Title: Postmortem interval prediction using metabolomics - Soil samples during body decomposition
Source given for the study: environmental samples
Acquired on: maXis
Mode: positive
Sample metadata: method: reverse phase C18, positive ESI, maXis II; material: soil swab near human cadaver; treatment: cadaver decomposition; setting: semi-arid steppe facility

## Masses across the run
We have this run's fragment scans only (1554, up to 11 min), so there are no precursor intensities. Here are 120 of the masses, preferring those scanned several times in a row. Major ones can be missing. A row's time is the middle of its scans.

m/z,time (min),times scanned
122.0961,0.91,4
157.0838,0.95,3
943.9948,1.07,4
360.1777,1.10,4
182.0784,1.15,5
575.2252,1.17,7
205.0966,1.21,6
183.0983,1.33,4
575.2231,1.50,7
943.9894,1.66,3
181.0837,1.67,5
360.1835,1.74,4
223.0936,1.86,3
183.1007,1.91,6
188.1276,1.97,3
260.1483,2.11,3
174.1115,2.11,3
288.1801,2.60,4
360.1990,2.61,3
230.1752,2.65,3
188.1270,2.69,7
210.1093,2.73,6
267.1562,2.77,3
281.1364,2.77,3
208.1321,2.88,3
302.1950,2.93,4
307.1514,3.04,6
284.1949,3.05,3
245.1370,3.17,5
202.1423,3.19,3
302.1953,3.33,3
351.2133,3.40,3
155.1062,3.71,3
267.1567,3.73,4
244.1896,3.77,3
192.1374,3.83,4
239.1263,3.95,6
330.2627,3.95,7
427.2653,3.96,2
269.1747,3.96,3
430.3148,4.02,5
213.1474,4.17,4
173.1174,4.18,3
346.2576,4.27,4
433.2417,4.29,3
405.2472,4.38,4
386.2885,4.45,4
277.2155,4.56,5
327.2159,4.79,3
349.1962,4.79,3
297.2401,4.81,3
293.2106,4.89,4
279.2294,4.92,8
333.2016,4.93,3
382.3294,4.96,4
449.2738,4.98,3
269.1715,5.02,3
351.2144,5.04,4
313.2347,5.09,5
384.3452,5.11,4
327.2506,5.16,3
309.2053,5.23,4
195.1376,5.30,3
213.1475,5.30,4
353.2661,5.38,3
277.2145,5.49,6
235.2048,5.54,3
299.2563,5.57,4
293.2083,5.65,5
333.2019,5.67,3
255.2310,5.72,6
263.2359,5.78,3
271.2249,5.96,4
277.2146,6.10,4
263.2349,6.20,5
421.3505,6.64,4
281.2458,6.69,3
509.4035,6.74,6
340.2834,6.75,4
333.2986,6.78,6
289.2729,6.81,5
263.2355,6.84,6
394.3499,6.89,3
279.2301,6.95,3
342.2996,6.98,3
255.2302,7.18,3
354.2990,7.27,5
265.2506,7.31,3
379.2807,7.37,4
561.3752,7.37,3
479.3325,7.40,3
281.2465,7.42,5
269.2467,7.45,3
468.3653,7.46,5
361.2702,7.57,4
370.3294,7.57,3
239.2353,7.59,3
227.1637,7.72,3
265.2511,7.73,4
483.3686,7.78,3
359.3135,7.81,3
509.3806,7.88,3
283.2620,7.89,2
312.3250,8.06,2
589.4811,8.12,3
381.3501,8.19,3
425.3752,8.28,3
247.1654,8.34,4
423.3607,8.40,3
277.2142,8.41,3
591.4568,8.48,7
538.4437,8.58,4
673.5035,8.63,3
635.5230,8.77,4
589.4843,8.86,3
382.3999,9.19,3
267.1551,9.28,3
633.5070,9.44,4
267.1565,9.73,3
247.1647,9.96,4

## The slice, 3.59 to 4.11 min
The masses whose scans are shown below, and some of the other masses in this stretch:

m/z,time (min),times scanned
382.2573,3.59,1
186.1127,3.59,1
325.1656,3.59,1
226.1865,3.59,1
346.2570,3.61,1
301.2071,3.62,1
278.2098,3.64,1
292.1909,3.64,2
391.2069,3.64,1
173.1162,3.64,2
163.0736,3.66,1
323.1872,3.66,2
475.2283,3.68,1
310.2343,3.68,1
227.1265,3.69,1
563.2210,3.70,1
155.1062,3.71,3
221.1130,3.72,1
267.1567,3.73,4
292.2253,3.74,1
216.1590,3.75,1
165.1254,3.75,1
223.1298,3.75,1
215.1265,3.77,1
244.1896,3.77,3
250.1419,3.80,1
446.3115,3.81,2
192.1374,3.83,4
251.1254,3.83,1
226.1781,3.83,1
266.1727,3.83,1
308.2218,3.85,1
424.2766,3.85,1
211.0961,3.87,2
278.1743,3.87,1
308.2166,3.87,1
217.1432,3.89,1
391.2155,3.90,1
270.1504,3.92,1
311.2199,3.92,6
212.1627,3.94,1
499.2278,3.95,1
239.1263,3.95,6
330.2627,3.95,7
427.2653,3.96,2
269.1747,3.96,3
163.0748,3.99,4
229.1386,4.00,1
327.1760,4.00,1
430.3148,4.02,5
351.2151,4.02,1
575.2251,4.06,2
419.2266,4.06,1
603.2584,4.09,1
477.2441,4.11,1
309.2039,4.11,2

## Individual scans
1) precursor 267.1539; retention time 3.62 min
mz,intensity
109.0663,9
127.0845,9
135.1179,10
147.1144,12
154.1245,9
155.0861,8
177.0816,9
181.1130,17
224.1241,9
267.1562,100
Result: Fragments with one fitting formula: 154.1245 C9H16NO+, 135.1179 C10H15+.

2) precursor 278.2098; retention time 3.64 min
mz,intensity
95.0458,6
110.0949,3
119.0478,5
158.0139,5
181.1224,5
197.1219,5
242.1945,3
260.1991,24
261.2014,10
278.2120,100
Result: Ion C17H28NO2+, likely [M+H]+ of C17H27NO2; structure open.

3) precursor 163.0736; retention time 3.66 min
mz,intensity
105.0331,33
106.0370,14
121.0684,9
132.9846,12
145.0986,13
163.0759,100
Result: Best ion formula, uncertain: C10H11O2+.

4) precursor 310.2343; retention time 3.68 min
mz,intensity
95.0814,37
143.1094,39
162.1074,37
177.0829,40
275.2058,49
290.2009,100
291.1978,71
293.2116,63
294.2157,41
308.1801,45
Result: Not annotated.

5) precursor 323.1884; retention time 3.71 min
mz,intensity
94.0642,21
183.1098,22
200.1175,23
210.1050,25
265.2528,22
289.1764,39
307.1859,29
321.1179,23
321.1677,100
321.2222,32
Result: Unknown.

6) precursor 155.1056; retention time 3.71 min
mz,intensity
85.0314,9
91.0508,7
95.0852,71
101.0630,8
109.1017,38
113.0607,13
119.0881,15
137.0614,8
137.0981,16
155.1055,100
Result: Ion C9H15O2+, likely [M+H]+ of C9H14O2; structure open. Class: Lactones. This scan alone may not settle the call.
Assigned peaks: 155.1055 = precursor; 113.0607 = C6H9O2+ loss of C3H6; 109.1017 = C8H13+ loss of CH2O2; 95.0852 = C7H11+ loss of C2H4O2
Ranked candidates for C9H14O2 [M+H]+: 5-pent-1-enyloxolan-2-one, CCCC=CC1CCC(=O)O1, p=0.14; 5-(3-methylbut-1-enyl)oxolan-2-one, CC(C)C=CC1CCC(=O)O1, p=0.03; not listed, p=0.83

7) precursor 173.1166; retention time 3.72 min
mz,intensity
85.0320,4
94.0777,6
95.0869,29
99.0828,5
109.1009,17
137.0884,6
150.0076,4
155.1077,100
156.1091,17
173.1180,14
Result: Ion C9H17O3+, likely [M+H]+ of C9H16O3; structure open. This scan alone may not settle the call.
Assigned peaks: 173.1180 = precursor; 155.1077 = C9H15O2+ loss of H2O; 109.1009 = C8H13+ loss of CH2O2 + H2O; 95.0869 = C7H11+ loss of C2H6O3
Ranked candidates for C9H16O3 [M+H]+: Hexacyclonate, O=C(O)CC1(CO)CCCCC1, p=0.22; 6-(2-hydroxybutyl)oxan-2-one, CCC(O)CC1CCCC(=O)O1, p=0.08; FA 9:1+1O, O=CCCCCCCCC(=O)O, p=0.07; 8-oxo-nonanoic acid, CC(=O)CCCCCCC(=O)O, p=0.06; not listed, p=0.57

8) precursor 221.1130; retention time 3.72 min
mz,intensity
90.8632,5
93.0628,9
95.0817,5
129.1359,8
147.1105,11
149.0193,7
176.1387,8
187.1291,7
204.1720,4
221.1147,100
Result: Best ion formula, uncertain: C11H18NaO3+. This ion alone may not settle the call.

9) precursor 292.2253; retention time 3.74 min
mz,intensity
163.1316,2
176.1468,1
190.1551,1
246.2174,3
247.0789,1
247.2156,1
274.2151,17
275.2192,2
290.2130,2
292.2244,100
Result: Ion C18H30NO2+, likely [M+H]+ of C18H29NO2; structure open. This scan alone may not settle the call.
Assigned peaks: 292.2244 = precursor; 274.2151 = C18H28NO+ loss of H2O

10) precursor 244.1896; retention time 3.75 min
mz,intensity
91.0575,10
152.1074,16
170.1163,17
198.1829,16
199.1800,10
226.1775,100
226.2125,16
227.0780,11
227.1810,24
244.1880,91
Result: Best ion formula, uncertain: C13H26NO3+.
Assigned peaks: 244.1880 = precursor; 226.1775 = C13H24NO2+ loss of H2O; 198.1829 = C12H24NO+ loss of CH2O2; 170.1163 = C9H16NO2+ loss of C4H10O

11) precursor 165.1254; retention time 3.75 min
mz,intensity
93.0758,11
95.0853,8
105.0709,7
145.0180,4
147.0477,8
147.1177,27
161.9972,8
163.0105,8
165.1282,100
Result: Ion C11H17O+, likely [M+H]+ of C11H16O; structure open.
Assigned peaks: 165.1282 = precursor; 147.1177 = C11H15+ loss of H2O; 105.0709 = C8H9+ loss of C3H8O; 95.0853 = C7H11+ loss of C4H6O
Ranked candidates for C11H16O [M+H]+: 1-phenylpentan-1-ol, CCCCC(O)c1ccccc1, p=0.33; 7-methyl-8-oxatricyclo[5.4.0.02,9]undec-3-ene, CC12CCC=CC3C(CCC31)O2, p=0.04; 8a-methyl-2,3,4,6,7,8-hexahydronaphthalen-1-one, CC12CCCC=C1CCCC2=O, p=0.04; not listed, p=0.59

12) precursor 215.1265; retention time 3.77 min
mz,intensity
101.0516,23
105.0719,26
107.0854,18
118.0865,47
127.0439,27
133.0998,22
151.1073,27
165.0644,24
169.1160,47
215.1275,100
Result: Composition C11H19O4+; not identified further. This scan alone may not settle the call. Some main peaks are unassigned, so the spectrum may be mixed.

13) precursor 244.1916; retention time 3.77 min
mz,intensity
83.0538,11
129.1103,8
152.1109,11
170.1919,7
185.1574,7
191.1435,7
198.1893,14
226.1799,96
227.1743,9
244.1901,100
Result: Best ion formula, uncertain: C13H26NO3+.
Assigned peaks: 244.1901 = precursor; 226.1799 = C13H24NO2+ loss of H2O; 191.1435 = C13H19O+ loss of 2 H2O + NH3; 170.1919 = C11H24N+ loss of C2H2O3

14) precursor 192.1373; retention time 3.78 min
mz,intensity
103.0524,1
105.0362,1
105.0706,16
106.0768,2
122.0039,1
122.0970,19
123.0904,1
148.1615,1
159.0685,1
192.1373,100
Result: Ion C12H18NO+, likely [M+H]+ of C12H17NO; structure open.
Assigned peaks: 192.1373 = precursor; 122.0970 = C8H12N+ loss of C4H6O; 105.0706 = C8H9+ loss of C4H9NO
Ranked candidates for C12H17NO [M+H]+: N-Phenethylisobutyramide, CC(C)C(=O)NCCc1ccccc1, p=0.24; C4 0 N-Acyl 2-phenylethylamine, CCCC(=O)NCCc1ccccc1, p=0.13; not listed, p=0.63

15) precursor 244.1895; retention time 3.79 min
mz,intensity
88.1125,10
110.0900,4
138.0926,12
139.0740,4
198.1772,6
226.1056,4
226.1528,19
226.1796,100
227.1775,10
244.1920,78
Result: Best ion formula, uncertain: C13H26NO3+.
Assigned peaks: 244.1920 = precursor; 226.1796 = C13H24NO2+ loss of H2O; 88.1125 = C5H14N+ loss of C8H12O3

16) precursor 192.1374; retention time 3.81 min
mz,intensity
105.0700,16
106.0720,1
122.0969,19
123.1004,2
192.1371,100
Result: Ion C12H18NO+, likely [M+H]+ of C12H17NO; structure open.
Assigned peaks: 192.1371 = precursor; 122.0969 = C8H12N+ loss of C4H6O; 105.0700 = C8H9+ loss of C4H9NO
Ranked candidates for C12H17NO [M+H]+: N-Phenethylisobutyramide, CC(C)C(=O)NCCc1ccccc1, p=0.24; C4 0 N-Acyl 2-phenylethylamine, CCCC(=O)NCCc1ccccc1, p=0.13; not listed, p=0.63

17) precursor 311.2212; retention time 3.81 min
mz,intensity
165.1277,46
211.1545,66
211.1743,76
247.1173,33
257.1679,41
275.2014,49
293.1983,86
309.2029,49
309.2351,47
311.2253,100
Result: Best ion formula, uncertain: C18H31O4+. This scan alone may not settle the call. Some main peaks are unassigned, so the spectrum may be mixed.

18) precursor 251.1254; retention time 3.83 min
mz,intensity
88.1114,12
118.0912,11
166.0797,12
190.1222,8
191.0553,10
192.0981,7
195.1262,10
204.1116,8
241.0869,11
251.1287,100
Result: Fragments with one fitting formula: 88.1114 C5H14N+.

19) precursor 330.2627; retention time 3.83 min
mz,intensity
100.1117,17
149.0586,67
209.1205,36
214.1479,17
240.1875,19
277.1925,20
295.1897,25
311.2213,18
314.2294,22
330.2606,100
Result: Best ion formula, uncertain: C18H36NO4+. Some main peaks are unassigned, so the spectrum may be mixed.

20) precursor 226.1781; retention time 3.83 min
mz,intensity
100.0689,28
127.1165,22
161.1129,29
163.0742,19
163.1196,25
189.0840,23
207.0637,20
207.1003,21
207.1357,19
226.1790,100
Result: Best ion formula, uncertain: C13H24NO2+. This ion alone may not settle the call.

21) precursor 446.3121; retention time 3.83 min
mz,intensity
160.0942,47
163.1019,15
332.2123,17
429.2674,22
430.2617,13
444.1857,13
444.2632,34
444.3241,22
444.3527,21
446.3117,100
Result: Unknown.

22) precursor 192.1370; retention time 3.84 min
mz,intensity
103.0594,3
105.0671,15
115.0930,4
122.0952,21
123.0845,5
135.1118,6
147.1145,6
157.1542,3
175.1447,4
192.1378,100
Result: Composition C12H18NO+; not identified further. This scan alone may not settle the call.

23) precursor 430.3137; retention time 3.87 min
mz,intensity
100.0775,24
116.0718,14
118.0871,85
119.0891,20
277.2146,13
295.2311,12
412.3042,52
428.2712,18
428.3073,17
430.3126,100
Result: Neutral losses: H2O to 412.3042. Fragments with one fitting formula: 118.0871 C5H12NO2+, 116.0718 C5H10NO2+, 100.0775 C5H10NO+.

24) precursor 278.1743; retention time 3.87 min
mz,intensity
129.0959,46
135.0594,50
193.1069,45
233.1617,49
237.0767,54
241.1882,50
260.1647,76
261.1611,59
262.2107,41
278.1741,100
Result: Best ion formula, uncertain: C16H24NO3+.

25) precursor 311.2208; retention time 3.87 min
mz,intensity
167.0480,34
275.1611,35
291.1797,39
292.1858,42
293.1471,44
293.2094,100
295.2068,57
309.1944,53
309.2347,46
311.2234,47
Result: Best ion formula, uncertain: C18H31O4+. Some main peaks are unassigned, so the spectrum may be mixed.

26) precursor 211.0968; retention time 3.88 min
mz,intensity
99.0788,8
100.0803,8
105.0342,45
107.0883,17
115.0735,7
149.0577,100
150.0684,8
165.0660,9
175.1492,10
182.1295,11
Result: Best ion formula, uncertain: C11H15O4+. Some main peaks are unassigned, so the spectrum may be mixed.

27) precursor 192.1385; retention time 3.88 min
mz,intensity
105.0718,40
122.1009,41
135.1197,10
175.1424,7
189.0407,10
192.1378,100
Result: Best ion formula, uncertain: C12H18NO+.

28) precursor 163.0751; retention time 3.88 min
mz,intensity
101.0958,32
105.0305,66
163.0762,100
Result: Best ion formula, uncertain: C10H11O2+. This scan alone may not settle the call.

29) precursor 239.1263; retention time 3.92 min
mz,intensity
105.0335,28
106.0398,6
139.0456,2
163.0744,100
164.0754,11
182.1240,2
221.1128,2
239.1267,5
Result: Ion C13H19O4+, likely [M+H]+ of C13H18O4; structure open. Class: Benzene and substituted derivatives.
Assigned peaks: 239.1267 = precursor; 163.0744 = C10H11O2+ loss of C3H8O2; 105.0335 = C7H5O+ loss of C6H14O3

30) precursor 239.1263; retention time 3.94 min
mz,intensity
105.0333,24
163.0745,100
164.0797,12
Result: Ion C13H19O4+, likely [M+H]+ of C13H18O4; structure open. Class: Benzene and substituted derivatives.
Assigned peaks: 163.0745 = C10H11O2+ loss of C3H8O2; 105.0333 = C7H5O+ loss of C6H14O3

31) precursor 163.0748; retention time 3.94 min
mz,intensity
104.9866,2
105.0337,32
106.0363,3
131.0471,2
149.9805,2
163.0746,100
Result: Composition C10H11O2+; not identified further. Possibly formed in the source.
Assigned peaks: 163.0746 = precursor; 105.0337 = C7H5O+ loss of C3H6O

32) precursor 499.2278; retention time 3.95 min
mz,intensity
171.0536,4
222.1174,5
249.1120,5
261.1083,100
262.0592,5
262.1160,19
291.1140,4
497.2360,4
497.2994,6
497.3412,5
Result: Appears at about the same time as scan 29, and the two masses fit one molecule, C13H18O4, as [M+H]+ there and [2M+Na]+ here. That would make the ion C26H36NaO8+.
Assigned peaks: 261.1083 = C13H18NaO4+

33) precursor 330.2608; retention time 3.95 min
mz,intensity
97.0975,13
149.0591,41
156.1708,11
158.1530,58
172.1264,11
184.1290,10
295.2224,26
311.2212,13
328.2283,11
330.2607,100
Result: Best ion formula, uncertain: C18H36NO4+. This scan alone may not settle the call.

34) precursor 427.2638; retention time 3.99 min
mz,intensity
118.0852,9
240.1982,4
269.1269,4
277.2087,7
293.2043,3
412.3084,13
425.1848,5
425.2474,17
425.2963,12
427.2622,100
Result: Fragments with one fitting formula: 118.0852 C5H12NO2+.

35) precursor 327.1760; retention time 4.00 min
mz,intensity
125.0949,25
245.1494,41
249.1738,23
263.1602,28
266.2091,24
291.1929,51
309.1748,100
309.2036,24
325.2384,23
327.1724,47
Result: Neutral losses: CH2O2 + H2O to 263.1602.

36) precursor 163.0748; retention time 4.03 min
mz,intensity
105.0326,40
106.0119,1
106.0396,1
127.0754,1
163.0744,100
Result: Composition C10H11O2+; not identified further. Possibly formed in the source.
Assigned peaks: 163.0744 = precursor; 105.0326 = C7H5O+ loss of C3H6O

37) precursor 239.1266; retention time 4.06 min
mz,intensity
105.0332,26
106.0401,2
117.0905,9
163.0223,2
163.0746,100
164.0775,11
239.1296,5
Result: Ion C13H19O4+, likely [M+H]+ of C13H18O4; structure open. Class: Benzene and substituted derivatives.
Assigned peaks: 239.1296 = precursor; 163.0746 = C10H11O2+ loss of C3H8O2; 117.0905 = C6H13O2+ loss of C7H6O2; 105.0332 = C7H5O+ loss of C6H14O3

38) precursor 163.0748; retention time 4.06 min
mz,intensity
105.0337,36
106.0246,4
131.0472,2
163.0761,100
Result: Composition C10H11O2+; not identified further. Possibly formed in the source.
Assigned peaks: 163.0761 = precursor; 131.0472 = C9H7O+ loss of CH4O; 105.0337 = C7H5O+ loss of C3H6O

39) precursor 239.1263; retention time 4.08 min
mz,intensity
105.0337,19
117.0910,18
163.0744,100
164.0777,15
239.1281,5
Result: Ion C13H19O4+, likely [M+H]+ of C13H18O4; structure open. Class: Benzene and substituted derivatives.
Assigned peaks: 239.1281 = precursor; 163.0744 = C10H11O2+ loss of C3H8O2; 117.0910 = C6H13O2+ loss of C7H6O2; 105.0337 = C7H5O+ loss of C6H14O3

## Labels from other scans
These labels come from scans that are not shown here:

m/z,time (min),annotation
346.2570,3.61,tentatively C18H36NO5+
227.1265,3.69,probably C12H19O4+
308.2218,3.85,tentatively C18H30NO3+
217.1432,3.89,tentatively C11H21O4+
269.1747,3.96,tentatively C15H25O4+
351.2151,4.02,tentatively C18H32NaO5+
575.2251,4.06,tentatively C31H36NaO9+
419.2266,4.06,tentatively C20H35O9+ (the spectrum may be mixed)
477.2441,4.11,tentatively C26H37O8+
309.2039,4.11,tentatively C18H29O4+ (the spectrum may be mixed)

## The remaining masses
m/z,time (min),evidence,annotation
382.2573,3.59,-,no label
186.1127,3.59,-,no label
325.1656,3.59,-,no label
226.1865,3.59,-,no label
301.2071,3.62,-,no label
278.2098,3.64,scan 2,probably C17H27NO2 [M+H]+
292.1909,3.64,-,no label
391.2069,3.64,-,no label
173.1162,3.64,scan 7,probably C9H16O3 [M+H]+
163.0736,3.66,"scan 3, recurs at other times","tentatively C10H11O2+ (perhaps background, or a peak's tail)"
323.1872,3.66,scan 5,no label
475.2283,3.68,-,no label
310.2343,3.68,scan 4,no label
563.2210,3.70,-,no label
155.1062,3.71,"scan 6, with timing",probably [M+H-H2O]+ of the molecule that gives 173.1162 (C9H16O3)
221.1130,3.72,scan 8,tentatively C11H18NaO3+
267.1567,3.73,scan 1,no label
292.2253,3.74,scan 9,probably C18H29NO2 [M+H]+
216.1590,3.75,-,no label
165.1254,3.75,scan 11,probably C11H16O [M+H]+
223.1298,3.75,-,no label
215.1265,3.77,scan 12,probably C11H19O4+ (the spectrum may be mixed)
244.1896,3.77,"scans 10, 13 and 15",tentatively C13H26NO3+
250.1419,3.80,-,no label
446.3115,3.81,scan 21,no label
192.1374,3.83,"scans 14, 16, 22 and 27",probably C12H17NO [M+H]+
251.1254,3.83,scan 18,no label
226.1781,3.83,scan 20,tentatively C13H24NO2+
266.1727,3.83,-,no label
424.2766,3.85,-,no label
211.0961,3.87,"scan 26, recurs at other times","tentatively C11H15O4+ (the spectrum may be mixed) (perhaps background, or a peak's tail)"
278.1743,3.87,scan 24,tentatively C16H24NO3+
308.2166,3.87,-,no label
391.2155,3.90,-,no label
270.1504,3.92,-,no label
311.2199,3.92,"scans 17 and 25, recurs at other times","tentatively C18H31O4+ (the spectrum may be mixed) (perhaps background, or a peak's tail)"
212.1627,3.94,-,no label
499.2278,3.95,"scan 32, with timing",probably [2M+Na]+ of the molecule that gives 239.1263 (C13H18O4)
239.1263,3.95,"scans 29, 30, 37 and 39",probably C13H18O4 [M+H]+
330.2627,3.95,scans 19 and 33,tentatively C18H36NO4+ (the spectrum may be mixed)
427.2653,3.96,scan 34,no label
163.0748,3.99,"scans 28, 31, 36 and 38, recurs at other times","tentatively C10H11O2+ (perhaps background, or a peak's tail)"
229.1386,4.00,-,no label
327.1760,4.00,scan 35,no label
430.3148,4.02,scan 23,no label
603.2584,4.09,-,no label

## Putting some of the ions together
- At 3.64 min, 2 masses probably come from one molecule, C9H16O3: 173.1162 [M+H]+ and 155.1062 [M+H-H2O]+.
- At 3.95 min, 2 masses probably come from one molecule, C13H18O4: 239.1263 [M+H]+ and 499.2278 [2M+Na]+.